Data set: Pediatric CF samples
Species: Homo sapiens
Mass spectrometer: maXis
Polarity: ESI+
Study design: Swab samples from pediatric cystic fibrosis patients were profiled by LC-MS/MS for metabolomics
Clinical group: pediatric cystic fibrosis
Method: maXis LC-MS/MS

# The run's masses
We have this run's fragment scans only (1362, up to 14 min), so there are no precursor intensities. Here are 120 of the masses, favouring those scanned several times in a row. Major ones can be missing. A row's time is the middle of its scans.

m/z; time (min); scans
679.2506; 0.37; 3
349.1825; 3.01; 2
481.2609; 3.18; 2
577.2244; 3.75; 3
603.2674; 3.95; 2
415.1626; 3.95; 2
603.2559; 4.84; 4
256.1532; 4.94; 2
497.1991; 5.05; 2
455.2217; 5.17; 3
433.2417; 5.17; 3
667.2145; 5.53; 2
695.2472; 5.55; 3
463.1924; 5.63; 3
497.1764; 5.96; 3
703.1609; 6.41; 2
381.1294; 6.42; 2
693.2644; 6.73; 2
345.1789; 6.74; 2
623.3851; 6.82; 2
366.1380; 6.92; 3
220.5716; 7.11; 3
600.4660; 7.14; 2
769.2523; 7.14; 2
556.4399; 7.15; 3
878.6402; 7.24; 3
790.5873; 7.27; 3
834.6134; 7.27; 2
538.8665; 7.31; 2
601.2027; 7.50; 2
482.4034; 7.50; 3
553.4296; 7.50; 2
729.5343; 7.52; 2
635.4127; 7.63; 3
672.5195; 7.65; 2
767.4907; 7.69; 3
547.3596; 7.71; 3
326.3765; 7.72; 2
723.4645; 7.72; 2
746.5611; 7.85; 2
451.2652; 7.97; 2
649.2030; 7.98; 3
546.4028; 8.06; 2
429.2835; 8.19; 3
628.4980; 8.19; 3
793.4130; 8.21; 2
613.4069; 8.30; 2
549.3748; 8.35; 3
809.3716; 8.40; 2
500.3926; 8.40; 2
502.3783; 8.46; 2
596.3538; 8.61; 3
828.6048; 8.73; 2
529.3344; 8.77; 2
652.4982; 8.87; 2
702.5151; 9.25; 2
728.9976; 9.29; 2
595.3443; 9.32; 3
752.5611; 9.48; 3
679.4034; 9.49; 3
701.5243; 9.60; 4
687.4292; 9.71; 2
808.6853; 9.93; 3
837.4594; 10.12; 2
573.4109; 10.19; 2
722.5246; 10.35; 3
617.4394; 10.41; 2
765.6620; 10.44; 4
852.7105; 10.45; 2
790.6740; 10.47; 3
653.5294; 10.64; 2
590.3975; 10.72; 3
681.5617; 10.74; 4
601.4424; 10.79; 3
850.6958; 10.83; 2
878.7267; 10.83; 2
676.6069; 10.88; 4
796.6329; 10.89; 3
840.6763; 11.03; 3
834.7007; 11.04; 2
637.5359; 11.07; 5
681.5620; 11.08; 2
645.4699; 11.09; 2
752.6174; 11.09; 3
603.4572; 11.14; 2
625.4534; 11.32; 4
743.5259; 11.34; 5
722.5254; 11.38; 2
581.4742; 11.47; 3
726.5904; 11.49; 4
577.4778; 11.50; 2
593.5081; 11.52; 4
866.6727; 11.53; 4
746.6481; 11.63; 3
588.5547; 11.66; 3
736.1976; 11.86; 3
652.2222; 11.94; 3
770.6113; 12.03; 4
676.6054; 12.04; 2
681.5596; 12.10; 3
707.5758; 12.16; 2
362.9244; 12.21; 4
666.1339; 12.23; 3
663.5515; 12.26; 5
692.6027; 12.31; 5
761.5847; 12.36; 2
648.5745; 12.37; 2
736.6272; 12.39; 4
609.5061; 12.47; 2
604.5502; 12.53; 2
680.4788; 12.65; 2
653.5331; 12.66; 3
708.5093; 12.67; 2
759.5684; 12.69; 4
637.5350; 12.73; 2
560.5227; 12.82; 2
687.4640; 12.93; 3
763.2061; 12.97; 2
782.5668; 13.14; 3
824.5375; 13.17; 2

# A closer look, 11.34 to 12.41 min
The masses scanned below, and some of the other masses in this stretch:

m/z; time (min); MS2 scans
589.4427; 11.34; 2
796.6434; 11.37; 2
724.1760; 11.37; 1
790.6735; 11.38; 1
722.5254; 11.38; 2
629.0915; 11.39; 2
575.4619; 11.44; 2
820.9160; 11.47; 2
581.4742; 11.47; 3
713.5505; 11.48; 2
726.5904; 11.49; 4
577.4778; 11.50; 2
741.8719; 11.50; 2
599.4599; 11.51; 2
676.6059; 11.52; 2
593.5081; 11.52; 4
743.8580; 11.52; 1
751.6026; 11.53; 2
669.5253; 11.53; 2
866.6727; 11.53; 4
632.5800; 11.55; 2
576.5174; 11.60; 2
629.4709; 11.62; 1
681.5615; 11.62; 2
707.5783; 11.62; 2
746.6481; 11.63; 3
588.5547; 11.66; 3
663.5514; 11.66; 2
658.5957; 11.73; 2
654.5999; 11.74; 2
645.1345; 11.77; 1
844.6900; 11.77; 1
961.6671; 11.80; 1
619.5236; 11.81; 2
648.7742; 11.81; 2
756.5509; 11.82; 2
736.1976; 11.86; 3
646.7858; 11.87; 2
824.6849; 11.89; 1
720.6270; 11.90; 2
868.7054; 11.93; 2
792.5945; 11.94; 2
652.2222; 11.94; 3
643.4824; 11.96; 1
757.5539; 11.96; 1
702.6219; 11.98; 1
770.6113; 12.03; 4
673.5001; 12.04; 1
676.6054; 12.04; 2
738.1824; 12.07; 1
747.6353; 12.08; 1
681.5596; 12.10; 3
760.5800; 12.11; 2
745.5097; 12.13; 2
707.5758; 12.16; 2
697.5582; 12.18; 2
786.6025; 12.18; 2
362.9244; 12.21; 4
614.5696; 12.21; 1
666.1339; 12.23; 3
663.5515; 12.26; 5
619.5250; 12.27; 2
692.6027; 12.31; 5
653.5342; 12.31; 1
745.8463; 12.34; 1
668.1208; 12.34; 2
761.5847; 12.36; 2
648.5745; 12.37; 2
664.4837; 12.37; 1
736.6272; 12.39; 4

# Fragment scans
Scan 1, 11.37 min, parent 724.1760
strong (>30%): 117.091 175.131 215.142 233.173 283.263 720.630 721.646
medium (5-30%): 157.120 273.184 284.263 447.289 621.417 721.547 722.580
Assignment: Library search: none. No confident formula. Low-mass fragments fit 117.091 C6H13O2+.

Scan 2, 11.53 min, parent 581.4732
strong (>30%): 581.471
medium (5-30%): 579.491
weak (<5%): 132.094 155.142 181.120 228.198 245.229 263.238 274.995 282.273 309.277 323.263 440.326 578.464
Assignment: Ion formula C33H66NaO6+; adduct and structure open. This ion alone may not settle the call.

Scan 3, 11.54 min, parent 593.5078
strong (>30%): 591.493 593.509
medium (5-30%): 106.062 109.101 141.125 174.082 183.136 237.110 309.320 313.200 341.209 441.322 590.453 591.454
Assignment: Best ion formula, uncertain: C35H70NaO5+. This ion alone may not settle the call.

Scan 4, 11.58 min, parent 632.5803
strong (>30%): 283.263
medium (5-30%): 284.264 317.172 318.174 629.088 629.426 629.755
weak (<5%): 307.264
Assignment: Best ion formula, uncertain: C37H78NO6+.
Peak assignments:
283.263 C18H35O2+
Chance of each structure for C37H74O6 [M+NH4]+:
CCCCCCCCCCCCCCCC(=O)OCCOCCOCCOCCOCCCCCCCCCCCCC 0.49
something else 0.51

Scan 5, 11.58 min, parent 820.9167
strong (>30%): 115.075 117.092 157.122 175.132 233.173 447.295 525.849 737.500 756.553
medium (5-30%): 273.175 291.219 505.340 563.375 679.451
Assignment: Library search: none. No confident formula. Low-mass fragments fit 157.122 C9H17O2+, 115.075 C6H11O2+.

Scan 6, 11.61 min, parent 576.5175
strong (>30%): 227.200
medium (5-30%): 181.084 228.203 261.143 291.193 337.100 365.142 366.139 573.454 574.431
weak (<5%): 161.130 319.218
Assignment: Likely formula C33H66O6 ([M+NH4]+, ion C33H70NO6+). Likely class: Fatty Acyls.
Peak assignments:
227.200 C14H27O2+
Chance of each structure for C33H66O6 [M+NH4]+:
2-[2-[2-(2-tridecoxyethoxy)ethoxy]ethoxy]ethyl dodecanoate, CCCCCCCCCCCCCOCCOCCOCCOCCOC(=O)CCCCCCCCCCC 0.51
something else 0.49

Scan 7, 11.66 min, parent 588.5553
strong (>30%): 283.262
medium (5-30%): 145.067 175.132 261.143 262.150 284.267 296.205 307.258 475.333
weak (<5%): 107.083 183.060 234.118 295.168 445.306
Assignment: Likely formula C35H70O5 ([M+NH4]+, ion C35H74NO5+). A better scan would help confirm this.
Peak assignments:
283.262 C18H35O2+
175.132 C9H19O3+
Chance of each structure for C35H70O5 [M+NH4]+:
2-[2-(2-tridecoxyethoxy)ethoxy]ethyl hexadecanoate, CCCCCCCCCCCCCCCC(=O)OCCOCCOCCOCCCCCCCCCCCCC 0.42
something else 0.58

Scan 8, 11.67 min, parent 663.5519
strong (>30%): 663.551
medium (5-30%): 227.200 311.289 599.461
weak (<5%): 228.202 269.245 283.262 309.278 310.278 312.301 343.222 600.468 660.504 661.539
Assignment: Best ion formula, uncertain: C41H75O6+.

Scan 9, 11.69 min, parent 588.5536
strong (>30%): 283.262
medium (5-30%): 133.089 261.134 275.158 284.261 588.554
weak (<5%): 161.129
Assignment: Likely formula C35H70O5 ([M+NH4]+, ion C35H74NO5+).
Peak assignments:
588.554 C35H74NO5+ (precursor)
283.262 C18H35O2+
Chance of each structure for C35H70O5 [M+NH4]+:
2-[2-(2-tridecoxyethoxy)ethoxy]ethyl hexadecanoate, CCCCCCCCCCCCCCCC(=O)OCCOCCOCCOCCCCCCCCCCCCC 0.52
something else 0.48

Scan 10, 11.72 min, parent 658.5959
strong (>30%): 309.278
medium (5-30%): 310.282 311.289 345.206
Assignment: Best ion formula, uncertain: C39H80NO6+.
Peak assignments:
309.278 C20H37O2+
Chance of each structure for C39H76O6 [M+NH4]+:
CCCCCCCCC=CCCCCCCCC(=O)OCCOCCOCCOCCOCCCCCCCCCCCCC (in silico) 0.15
something else 0.85

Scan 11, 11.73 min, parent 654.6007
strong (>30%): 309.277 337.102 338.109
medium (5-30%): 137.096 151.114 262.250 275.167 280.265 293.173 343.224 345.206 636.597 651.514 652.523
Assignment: Best ion formula, uncertain: C40H80NO5+.

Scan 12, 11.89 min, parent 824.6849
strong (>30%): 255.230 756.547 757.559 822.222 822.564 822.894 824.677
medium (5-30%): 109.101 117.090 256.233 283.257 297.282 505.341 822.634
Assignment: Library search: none. No confident formula. Low-mass fragments fit 109.101 C8H13+.

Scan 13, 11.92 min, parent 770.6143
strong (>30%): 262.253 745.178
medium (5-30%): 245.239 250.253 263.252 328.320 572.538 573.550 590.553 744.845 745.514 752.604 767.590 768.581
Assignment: Best ion formula, uncertain: C44H84NO9+.

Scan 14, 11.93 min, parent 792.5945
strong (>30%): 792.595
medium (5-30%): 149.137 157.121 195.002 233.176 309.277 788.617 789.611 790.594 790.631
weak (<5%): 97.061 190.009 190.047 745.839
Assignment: Best ion formula, uncertain: C44H83NNaO9+. This ion alone may not settle the call.

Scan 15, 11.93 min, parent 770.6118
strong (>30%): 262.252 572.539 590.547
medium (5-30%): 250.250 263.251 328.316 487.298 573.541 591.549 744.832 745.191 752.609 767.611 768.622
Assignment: Likely formula C44H83NO9 ([M+H]+, ion C44H84NO9+). Likely class: Sphingolipids.
Peak assignments:
590.547 C38H72NO3+
572.539 C38H70NO2+
262.252 C18H32N+

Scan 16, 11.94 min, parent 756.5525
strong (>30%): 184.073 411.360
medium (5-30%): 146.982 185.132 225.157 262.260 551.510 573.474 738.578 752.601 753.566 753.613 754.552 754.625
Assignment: Likely formula C42H78NO8P ([M+H]+, ion C42H79NO8P+).

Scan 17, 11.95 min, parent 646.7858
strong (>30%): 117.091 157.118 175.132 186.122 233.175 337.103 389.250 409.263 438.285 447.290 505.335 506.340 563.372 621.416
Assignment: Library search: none. No confident formula.

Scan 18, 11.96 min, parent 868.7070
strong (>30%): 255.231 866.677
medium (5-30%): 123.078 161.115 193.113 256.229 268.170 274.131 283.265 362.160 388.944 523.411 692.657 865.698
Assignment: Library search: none. No confident formula.

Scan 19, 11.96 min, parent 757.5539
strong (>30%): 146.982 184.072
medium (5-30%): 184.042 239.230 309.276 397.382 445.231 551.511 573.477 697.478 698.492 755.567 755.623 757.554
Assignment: Tentatively the lipid PC 34:3 (C42H78NO8P, [M+H]+). The selected precursor is its M+1 isotope peak.

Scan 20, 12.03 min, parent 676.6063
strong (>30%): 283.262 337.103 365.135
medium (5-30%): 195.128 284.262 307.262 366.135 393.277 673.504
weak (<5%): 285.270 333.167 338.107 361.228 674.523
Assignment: Best ion formula, uncertain: C39H82NO7+.

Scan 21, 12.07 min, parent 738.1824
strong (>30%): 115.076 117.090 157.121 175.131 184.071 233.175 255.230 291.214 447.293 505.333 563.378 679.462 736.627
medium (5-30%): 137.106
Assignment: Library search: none. No confident formula. Low-mass fragments fit 137.106 C8H13N2+, 115.076 C6H11O2+.

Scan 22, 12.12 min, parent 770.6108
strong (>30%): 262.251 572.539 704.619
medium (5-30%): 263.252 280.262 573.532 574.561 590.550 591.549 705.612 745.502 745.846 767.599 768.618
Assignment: Likely formula C44H83NO9 ([M+H]+, ion C44H84NO9+). Likely class: Sphingolipids.
Peak assignments:
591.549 C42H71O+
590.550 C38H72NO3+
572.539 C38H70NO2+
280.262 C18H34NO+
262.251 C18H32N+

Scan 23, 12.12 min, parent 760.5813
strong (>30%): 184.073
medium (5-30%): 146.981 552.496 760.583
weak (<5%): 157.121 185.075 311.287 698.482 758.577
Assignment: Likely the lipid PC 34:1 (C42H82NO8P, [M+H]+).
Peak assignments:
760.583 C42H83NO8P+ (precursor)
552.496 C34H66NO4+
184.073 C5H15NO4P+
157.121 C9H17O2+

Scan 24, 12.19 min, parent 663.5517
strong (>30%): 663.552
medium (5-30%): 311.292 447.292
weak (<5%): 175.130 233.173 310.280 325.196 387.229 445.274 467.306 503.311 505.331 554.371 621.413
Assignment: Best ion formula, uncertain: C41H75O6+. A better scan would help confirm this.

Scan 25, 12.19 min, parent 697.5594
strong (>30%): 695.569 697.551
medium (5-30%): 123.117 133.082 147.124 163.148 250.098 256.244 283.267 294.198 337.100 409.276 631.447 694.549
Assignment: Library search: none. No confident formula. Low-mass fragments fit 163.148 C12H19+, 147.124 C5H15N4O+.

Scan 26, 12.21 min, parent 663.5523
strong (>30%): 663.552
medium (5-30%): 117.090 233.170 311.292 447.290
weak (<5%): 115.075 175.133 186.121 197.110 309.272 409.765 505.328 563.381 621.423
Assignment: Best ion formula, uncertain: C41H75O6+. A better scan would help confirm this.

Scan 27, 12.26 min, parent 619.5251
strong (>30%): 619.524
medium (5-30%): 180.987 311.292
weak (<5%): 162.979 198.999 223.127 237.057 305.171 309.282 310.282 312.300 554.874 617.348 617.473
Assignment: Best ion formula, uncertain: C39H71O5+. A better scan would help confirm this.

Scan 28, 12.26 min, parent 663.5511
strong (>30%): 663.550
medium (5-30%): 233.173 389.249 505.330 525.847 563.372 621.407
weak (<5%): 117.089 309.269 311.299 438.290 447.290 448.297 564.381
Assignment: Best ion formula, uncertain: C41H75O6+. A better scan would help confirm this.

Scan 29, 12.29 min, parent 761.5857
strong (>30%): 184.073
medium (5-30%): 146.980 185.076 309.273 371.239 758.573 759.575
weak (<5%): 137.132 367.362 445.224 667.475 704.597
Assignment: Tentatively the lipid PC 34:1 (C42H82NO8P, [M+H]+). The selected precursor is its M+1 isotope peak.

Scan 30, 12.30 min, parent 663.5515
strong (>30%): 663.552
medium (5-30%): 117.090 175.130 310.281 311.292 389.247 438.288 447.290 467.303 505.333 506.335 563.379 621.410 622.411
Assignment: Best ion formula, uncertain: C41H75O6+. A better scan would help confirm this.

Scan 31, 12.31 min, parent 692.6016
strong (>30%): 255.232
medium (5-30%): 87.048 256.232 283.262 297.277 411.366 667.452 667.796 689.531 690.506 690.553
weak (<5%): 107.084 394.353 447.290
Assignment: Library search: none. Formula candidates: C39H82NO8+, score 0.24.

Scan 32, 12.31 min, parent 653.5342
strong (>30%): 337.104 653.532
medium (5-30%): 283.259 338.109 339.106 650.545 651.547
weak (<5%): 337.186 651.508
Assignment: Best ion formula, uncertain: C39H73O7+. This ion alone may not settle the call.

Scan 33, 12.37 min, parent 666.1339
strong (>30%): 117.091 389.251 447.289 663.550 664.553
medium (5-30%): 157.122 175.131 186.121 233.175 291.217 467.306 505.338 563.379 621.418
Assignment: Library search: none. No confident formula. Low-mass fragments fit 117.091 C6H13O2+.

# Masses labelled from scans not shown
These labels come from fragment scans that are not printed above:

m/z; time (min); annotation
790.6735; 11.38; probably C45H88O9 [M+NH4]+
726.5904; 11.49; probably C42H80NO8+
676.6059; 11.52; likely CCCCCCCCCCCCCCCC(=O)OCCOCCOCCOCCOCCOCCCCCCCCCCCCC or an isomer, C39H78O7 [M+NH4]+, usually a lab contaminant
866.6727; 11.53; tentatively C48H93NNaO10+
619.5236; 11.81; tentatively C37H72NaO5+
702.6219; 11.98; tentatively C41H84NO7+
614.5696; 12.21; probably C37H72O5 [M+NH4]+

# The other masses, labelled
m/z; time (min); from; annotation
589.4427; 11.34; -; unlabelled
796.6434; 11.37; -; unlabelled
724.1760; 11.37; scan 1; unlabelled
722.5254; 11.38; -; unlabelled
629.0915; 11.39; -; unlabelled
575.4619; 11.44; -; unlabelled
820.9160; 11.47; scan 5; unlabelled
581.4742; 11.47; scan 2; probably C33H66NaO6+
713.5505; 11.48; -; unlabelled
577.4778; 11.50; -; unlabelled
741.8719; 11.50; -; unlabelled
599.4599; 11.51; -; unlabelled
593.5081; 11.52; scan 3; tentatively C35H70NaO5+
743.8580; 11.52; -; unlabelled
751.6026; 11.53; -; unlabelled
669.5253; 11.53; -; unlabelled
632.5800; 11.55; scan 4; tentatively C37H78NO6+, in a PEG-type series, so probably a contaminant
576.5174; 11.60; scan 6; probably C33H66O6 [M+NH4]+
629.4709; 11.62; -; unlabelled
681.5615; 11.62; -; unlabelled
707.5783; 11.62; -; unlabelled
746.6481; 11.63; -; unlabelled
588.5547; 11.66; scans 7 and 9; probably C35H70O5 [M+NH4]+, in a PEG-type series, so probably a contaminant
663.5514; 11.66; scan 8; tentatively C41H75O6+
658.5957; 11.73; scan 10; tentatively C39H80NO6+
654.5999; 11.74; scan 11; tentatively C40H80NO5+
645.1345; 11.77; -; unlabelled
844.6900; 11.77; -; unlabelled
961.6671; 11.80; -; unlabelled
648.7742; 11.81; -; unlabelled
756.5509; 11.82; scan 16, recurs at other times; probably C42H78NO8P [M+H]+ (perhaps background, or a peak's tail)
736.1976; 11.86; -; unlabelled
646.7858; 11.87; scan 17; unlabelled
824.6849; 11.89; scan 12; unlabelled
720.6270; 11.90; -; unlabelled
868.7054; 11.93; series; likely an ethoxylated polymer, one of a series 44.026 Da apart in neutral mass
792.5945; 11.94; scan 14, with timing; probably [M+Na]+ of the molecule that gives 770.6113 (C44H83NO9)
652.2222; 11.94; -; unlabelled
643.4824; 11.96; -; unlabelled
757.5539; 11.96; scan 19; perhaps an isotope peak of C42H79NO8P+
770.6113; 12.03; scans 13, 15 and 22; probably C44H83NO9 [M+H]+
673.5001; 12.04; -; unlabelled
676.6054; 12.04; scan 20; tentatively C39H82NO7+, in a PEG-type series, so probably a contaminant
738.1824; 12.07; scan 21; unlabelled
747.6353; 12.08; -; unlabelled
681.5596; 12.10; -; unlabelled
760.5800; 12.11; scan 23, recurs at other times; likely PC 34:1, C42H82NO8P [M+H]+ (perhaps background, or a peak's tail)
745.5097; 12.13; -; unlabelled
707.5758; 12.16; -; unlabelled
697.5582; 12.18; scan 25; unlabelled
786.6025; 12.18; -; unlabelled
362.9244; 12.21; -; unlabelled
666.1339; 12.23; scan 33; unlabelled
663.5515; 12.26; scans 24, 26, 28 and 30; tentatively C41H75O6+
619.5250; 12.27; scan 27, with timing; tentatively C39H71O5+, though it may just be [M+Na]+ of the molecule that gives 614.5696 (C37H72O5)
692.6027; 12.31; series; likely an ethoxylated polymer, one of a series 44.026 Da apart in neutral mass
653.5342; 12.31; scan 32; tentatively C39H73O7+
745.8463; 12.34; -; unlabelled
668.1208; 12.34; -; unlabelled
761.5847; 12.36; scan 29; perhaps an isotope peak of C42H83NO8P+
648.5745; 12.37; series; likely an ethoxylated polymer, one of a series 44.026 Da apart in neutral mass
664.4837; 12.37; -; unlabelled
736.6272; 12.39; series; likely an ethoxylated polymer, one of a series 44.026 Da apart in neutral mass

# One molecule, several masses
- At 12.03 min, 2 masses probably come from one molecule, C44H83NO9: 770.6113 [M+H]+ and 792.5945 [M+Na]+.